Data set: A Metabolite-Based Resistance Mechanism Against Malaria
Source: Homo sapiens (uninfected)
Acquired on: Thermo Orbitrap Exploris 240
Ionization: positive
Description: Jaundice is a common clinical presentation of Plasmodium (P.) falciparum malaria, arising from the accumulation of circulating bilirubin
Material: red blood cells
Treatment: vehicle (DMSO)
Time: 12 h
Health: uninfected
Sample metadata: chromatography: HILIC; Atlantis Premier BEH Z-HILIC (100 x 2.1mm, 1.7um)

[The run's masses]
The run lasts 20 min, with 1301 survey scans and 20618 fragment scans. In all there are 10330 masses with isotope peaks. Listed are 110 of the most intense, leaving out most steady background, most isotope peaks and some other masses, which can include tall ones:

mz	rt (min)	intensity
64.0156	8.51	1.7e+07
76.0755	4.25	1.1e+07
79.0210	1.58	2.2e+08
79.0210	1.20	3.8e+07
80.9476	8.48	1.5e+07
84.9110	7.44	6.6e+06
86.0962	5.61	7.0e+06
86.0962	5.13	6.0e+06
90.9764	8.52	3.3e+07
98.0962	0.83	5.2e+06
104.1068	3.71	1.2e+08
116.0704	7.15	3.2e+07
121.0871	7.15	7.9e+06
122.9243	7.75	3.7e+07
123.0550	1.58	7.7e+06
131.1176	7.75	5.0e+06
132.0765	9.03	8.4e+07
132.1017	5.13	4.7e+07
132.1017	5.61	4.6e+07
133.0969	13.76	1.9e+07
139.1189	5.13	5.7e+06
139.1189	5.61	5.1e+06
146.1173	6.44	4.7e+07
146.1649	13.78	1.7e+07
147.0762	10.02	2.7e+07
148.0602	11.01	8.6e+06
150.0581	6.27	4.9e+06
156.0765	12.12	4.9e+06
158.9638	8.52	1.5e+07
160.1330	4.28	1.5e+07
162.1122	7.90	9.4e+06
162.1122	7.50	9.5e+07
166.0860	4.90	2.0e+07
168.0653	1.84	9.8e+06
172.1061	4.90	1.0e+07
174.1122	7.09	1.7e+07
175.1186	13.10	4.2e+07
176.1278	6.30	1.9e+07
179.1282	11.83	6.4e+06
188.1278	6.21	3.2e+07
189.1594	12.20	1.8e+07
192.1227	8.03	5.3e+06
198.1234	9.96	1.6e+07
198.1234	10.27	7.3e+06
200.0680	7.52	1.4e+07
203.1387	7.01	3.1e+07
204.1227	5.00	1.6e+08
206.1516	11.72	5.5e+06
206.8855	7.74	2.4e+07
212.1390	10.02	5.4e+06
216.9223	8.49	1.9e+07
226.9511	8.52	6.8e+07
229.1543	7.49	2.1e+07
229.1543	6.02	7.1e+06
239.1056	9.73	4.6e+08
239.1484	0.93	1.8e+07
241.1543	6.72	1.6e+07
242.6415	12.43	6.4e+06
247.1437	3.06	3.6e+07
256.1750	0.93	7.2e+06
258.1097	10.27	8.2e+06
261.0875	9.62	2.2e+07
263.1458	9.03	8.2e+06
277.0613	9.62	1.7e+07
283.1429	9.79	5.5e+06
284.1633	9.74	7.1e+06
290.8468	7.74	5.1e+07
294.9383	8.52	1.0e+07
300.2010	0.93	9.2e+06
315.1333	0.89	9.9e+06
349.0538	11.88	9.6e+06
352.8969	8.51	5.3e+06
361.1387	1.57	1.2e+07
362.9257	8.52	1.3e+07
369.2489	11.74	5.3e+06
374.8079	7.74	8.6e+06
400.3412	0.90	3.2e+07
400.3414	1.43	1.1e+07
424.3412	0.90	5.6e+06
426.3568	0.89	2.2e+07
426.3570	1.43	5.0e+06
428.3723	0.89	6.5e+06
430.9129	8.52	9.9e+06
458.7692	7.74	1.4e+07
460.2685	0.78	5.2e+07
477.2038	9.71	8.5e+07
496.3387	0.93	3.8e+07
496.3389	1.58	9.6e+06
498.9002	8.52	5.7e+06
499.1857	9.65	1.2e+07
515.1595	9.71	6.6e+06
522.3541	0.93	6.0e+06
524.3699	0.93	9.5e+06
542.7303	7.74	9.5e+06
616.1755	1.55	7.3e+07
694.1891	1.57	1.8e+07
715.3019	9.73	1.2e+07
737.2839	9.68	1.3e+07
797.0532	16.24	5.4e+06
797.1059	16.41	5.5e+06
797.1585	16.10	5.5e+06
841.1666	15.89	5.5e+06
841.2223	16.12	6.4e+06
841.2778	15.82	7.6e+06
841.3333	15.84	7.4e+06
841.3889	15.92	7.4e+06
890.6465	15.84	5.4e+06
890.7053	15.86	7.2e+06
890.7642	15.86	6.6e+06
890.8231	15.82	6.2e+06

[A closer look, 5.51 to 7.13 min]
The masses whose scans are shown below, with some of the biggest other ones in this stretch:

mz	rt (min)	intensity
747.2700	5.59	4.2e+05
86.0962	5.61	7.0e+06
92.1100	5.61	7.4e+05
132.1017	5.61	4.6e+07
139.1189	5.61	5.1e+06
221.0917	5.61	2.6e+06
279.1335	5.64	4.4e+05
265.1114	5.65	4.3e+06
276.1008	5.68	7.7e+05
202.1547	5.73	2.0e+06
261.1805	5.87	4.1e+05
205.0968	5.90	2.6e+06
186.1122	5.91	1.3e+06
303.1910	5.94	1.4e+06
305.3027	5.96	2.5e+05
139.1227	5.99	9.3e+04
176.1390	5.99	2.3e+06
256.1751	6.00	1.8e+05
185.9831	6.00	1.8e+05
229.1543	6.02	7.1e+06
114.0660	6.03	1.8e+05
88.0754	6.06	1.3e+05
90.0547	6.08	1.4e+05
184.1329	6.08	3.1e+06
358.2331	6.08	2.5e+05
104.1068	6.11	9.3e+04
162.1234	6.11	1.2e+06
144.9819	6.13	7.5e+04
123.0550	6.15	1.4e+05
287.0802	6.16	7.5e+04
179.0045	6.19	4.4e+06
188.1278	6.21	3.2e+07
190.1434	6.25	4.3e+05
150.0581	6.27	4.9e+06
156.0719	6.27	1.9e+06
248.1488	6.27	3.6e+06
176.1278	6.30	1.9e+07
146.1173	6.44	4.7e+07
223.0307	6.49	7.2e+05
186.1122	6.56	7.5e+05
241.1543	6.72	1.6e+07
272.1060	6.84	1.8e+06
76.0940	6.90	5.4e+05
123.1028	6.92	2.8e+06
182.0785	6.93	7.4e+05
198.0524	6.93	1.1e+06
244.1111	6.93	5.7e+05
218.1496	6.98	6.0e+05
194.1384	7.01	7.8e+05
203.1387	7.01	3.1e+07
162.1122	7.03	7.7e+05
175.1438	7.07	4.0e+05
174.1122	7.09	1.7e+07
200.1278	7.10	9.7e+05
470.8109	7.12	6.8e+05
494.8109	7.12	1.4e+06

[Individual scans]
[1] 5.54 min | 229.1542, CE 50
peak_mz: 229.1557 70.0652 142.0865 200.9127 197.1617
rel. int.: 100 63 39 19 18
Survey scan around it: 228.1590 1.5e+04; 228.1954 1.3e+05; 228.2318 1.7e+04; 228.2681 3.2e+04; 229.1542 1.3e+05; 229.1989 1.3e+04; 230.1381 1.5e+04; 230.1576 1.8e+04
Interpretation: Ion C11H21N2O3+, likely [M+H]+ of C11H20N2O3; structure open. (p = 0.78) Class: Carboxylic acids and derivatives.

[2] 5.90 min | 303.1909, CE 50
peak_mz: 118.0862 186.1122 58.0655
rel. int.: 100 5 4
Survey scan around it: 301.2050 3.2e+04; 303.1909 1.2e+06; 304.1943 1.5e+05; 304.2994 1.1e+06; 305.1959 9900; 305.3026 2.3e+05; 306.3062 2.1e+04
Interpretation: Ion formula C14H27N2O5+; adduct and structure open. (p = 0.99)

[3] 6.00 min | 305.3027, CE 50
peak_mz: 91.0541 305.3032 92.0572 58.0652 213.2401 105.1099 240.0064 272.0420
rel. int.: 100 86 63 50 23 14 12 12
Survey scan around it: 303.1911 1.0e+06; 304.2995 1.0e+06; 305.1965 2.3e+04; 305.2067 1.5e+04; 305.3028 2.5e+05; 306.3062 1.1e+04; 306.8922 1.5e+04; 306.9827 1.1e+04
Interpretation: Ion formula C21H38N+; adduct and structure open. (p = 0.98) Class: Benzene and substituted derivatives. The selected precursor is its M+1 isotope peak.

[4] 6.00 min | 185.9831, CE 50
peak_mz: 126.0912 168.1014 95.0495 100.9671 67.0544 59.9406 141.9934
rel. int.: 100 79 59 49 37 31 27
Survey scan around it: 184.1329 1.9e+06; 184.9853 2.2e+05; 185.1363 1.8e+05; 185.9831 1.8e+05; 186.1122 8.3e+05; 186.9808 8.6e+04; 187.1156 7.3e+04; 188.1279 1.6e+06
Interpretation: Likely inorganic or metal-containing ion. A better scan would help confirm this. (p = 0.78) The spectrum may be mixed.

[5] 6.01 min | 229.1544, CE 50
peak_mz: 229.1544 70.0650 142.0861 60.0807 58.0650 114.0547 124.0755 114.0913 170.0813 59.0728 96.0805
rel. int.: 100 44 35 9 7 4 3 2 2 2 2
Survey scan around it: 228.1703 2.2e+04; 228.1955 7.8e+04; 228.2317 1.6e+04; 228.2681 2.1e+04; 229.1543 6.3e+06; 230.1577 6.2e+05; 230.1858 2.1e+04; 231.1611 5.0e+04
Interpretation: Ion formula C11H21N2O3+; adduct and structure open. (p = 0.99) Class: Carboxylic acids and derivatives.

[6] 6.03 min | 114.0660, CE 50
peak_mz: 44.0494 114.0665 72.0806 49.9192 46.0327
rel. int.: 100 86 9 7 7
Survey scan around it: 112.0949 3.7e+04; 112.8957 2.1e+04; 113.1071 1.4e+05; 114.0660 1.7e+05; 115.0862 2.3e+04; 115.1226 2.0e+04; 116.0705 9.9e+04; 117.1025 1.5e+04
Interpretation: Ion C4H8N3O+, likely [M+H]+ of C4H7N3O; structure open. (p = 0.83).
Ranked candidates for C4H7N3O [M+H]+: Creatinine, CN1CC(=O)NC1=N, p=0.35; none of these, p=0.65

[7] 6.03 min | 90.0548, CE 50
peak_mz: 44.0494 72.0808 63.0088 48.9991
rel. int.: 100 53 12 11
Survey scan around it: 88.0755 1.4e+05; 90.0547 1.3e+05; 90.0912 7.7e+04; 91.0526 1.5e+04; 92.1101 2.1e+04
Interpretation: Ion C3H8NO2+, likely [M+H]+ of C3H7NO2; structure open. (p = 0.84).
Ranked candidates for C3H7NO2 [M+H]+: beta-Alanine, NCCC(=O)O, p=0.34; Sarcosine, CNCC(=O)O, p=0.03; none of these, p=0.63

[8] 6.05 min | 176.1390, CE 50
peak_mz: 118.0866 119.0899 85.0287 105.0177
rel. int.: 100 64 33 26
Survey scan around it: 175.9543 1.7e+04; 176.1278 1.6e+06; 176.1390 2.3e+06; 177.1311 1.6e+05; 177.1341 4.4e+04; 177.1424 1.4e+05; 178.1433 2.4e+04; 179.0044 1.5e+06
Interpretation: Ion formula C7H18N3O2+; adduct and structure open. A better scan would help confirm this. (p = 0.95)

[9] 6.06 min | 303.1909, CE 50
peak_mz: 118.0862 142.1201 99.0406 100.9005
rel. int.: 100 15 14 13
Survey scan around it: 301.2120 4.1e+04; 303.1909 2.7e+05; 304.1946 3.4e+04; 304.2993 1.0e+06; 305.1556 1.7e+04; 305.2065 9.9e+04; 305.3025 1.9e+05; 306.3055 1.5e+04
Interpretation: Tentative composition C14H27N2O5+. (p = 0.89)

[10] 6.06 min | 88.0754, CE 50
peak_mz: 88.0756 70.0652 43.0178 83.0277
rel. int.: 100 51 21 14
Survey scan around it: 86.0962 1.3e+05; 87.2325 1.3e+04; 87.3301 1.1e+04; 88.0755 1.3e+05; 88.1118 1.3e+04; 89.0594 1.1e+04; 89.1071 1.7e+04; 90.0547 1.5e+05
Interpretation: Ion C4H10NO+, likely [M+H]+ of C4H9NO; structure open. (p = 0.89).
Ranked candidates for C4H9NO [M+H]+: 3-aminobut-3-en-2-ol, C=C(N)C(C)O, p=0.14; 2-(1-Aziridinyl)ethanol, OCCN1CC1, p=0.06; (1-methylaziridin-2-yl)methanol, CN1CC1CO, p=0.04; none of these, p=0.76

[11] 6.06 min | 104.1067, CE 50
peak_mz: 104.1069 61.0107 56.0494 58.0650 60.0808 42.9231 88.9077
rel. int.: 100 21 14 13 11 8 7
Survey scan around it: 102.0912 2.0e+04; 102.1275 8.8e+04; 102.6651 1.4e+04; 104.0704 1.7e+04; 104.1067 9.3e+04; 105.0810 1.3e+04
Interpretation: [M]+ of C5H14NO: Choline, C[N+](C)(C)CCO. (p = 0.93). Class: Organonitrogen compounds.
Ranked candidates for C5H14NO [M]+: Choline, C[N+](C)(C)CCO, p=0.93; none of these, p=0.07

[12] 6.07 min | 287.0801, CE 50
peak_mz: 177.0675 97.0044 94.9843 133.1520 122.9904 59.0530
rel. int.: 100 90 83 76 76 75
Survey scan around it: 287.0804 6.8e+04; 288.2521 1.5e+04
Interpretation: Tentative composition C9H21O6P2+. A better scan would help confirm this. Some main peaks are unassigned, so the spectrum may be mixed.

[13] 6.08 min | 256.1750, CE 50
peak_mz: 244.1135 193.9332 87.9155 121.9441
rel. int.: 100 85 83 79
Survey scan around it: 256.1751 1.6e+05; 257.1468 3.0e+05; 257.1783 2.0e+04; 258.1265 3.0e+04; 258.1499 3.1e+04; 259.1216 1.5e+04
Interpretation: Ion formula C10H26NO6+; adduct and structure open. This ion alone may not settle the call. Some main peaks are unassigned, so the spectrum may be mixed.

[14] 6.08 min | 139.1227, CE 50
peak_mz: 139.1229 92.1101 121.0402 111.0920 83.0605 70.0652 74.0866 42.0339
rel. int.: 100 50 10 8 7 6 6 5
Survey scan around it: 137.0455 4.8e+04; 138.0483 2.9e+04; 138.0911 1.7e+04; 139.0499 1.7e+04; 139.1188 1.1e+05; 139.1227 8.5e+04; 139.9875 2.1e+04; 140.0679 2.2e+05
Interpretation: Ion formula C8H15N2+; adduct and structure open. A better scan would help confirm this. The spectrum may be mixed.

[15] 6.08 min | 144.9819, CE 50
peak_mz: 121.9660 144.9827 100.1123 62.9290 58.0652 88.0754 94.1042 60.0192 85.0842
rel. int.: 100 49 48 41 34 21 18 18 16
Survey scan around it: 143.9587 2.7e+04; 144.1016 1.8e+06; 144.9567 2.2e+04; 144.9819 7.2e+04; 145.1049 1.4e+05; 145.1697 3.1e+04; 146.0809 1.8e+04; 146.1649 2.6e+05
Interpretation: Likely inorganic or metal-containing ion. A better scan would help confirm this. (p = 0.78) The spectrum may be mixed.

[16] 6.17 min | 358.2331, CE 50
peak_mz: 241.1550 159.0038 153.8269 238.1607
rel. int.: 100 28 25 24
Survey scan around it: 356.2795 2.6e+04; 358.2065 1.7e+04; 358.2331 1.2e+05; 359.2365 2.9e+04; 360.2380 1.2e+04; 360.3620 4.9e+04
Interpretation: Tentative composition C17H32N3O5+. A better scan would help confirm this. (p = 0.87)

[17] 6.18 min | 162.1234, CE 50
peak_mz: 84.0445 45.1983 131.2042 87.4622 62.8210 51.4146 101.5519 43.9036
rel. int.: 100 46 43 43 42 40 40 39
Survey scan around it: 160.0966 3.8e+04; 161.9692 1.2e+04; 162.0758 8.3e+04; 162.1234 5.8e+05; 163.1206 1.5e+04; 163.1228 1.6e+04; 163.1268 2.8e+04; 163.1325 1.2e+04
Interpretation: Ion formula C6H16N3O2+; adduct and structure open. A better scan would help confirm this. Some main peaks are unassigned, so the spectrum may be mixed.

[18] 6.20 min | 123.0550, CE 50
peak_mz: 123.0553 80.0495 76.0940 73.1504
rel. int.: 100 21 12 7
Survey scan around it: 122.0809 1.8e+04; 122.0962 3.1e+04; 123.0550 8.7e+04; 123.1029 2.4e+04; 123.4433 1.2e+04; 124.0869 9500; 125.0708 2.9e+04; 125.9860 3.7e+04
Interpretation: Ion C6H7N2O+, likely [M+H]+ of C6H6N2O; structure open. A better scan would help confirm this. (p = 0.84).
Ranked candidates for C6H6N2O [M+H]+: Nicotinamide, NC(=O)c1cccnc1, p=0.39; Isonicotinamide, NC(=O)c1ccncc1, p=0.07; 4H-pyrrolo[1,2-e][1,2,5]oxadiazine, C1=NOc2cccn2C1, p=0.04; none of these, p=0.50

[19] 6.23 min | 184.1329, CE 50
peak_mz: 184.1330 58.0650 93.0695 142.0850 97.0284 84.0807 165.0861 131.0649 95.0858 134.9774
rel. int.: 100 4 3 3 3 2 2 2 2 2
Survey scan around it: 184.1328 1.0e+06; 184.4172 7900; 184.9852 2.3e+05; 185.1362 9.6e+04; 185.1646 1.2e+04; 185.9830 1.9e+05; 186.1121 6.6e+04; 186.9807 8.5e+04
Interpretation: Ion formula C10H18NO2+; adduct and structure open. (p = 0.94)

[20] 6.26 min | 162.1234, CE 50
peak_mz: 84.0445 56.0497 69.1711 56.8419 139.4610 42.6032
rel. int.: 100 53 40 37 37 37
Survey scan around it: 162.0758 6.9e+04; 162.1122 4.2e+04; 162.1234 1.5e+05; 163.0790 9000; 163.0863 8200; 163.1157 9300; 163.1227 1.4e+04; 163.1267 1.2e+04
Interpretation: Ion formula C6H16N3O2+; adduct and structure open. (p = 0.99)

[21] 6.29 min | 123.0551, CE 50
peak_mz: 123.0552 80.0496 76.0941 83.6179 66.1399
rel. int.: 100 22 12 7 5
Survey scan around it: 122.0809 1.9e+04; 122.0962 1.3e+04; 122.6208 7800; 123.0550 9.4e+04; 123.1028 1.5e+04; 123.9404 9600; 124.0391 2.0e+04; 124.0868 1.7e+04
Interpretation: Ion formula C6H7N2O+; adduct and structure open. A better scan would help confirm this.

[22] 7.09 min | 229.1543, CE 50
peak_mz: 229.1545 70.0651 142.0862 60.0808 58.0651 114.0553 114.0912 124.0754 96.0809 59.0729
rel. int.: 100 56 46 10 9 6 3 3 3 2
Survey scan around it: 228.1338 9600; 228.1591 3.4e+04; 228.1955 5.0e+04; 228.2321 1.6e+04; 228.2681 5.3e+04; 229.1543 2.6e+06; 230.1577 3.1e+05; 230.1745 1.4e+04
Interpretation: Tentatively Tmap, CC(C(=O)N1CCCC1C(=O)[O-])[N+](C)(C)C (C11H21N2O3, [M]+). (p = 0.70). Class: Carboxylic acids and derivatives.
Ranked candidates for C11H20N2O3 [M]+: Tmap, CC(C(=O)N1CCCC1C(=O)[O-])[N+](C)(C)C, p=0.70; none of these, p=0.30

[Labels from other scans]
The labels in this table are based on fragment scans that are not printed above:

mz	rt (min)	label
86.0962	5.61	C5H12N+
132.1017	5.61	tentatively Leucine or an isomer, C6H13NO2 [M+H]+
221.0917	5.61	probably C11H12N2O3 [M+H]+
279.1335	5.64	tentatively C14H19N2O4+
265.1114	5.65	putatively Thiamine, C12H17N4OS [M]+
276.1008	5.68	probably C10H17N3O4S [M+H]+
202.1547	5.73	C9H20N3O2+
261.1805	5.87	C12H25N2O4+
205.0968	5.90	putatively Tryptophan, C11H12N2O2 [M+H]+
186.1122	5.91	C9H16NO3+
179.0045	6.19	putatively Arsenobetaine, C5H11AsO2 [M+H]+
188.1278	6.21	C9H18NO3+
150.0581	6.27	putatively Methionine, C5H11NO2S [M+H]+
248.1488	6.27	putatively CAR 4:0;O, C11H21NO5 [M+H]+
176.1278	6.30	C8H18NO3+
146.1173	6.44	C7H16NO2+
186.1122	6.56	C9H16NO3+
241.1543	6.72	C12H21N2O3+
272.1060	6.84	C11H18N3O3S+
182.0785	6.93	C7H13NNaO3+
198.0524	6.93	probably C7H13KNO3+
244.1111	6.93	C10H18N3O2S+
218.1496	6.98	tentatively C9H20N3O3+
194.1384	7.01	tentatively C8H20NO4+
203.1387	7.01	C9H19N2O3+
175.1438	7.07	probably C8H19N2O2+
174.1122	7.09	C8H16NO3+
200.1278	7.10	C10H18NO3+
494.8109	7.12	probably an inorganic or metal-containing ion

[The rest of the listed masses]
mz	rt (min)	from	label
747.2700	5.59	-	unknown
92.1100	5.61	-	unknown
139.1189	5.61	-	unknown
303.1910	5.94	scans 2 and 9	C14H27N2O5+
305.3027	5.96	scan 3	perhaps an isotope peak of C21H38N+
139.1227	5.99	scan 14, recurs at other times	probably C8H15N2+ (the spectrum may be mixed) (perhaps background, or a peak's tail)
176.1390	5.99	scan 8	probably C7H18N3O2+
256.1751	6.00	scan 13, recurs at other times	probably C10H26NO6+ (the spectrum may be mixed) (perhaps background, or a peak's tail)
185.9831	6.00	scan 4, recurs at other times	probably an inorganic or metal-containing ion (perhaps background, or a peak's tail)
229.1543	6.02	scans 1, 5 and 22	tentatively Tmap, C11H21N2O3 [M]+
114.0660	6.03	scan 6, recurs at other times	probably C4H7N3O [M+H]+ (perhaps background, or a peak's tail)
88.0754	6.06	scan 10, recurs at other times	probably C4H9NO [M+H]+ (perhaps background, or a peak's tail)
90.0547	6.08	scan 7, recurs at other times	probably C3H7NO2 [M+H]+ (perhaps background, or a peak's tail)
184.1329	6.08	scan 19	C10H18NO2+
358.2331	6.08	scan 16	tentatively C17H32N3O5+
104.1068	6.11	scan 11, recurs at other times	Choline, C5H14NO [M]+ (perhaps background, or a peak's tail)
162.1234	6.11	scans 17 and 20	probably C6H16N3O2+ (the spectrum may be mixed)
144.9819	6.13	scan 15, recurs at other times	probably an inorganic or metal-containing ion (perhaps background, or a peak's tail)
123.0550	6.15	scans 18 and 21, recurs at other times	probably C6H6N2O [M+H]+ (perhaps background, or a peak's tail)
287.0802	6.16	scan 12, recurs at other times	tentatively C9H21O6P2+ (the spectrum may be mixed) (perhaps background, or a peak's tail)
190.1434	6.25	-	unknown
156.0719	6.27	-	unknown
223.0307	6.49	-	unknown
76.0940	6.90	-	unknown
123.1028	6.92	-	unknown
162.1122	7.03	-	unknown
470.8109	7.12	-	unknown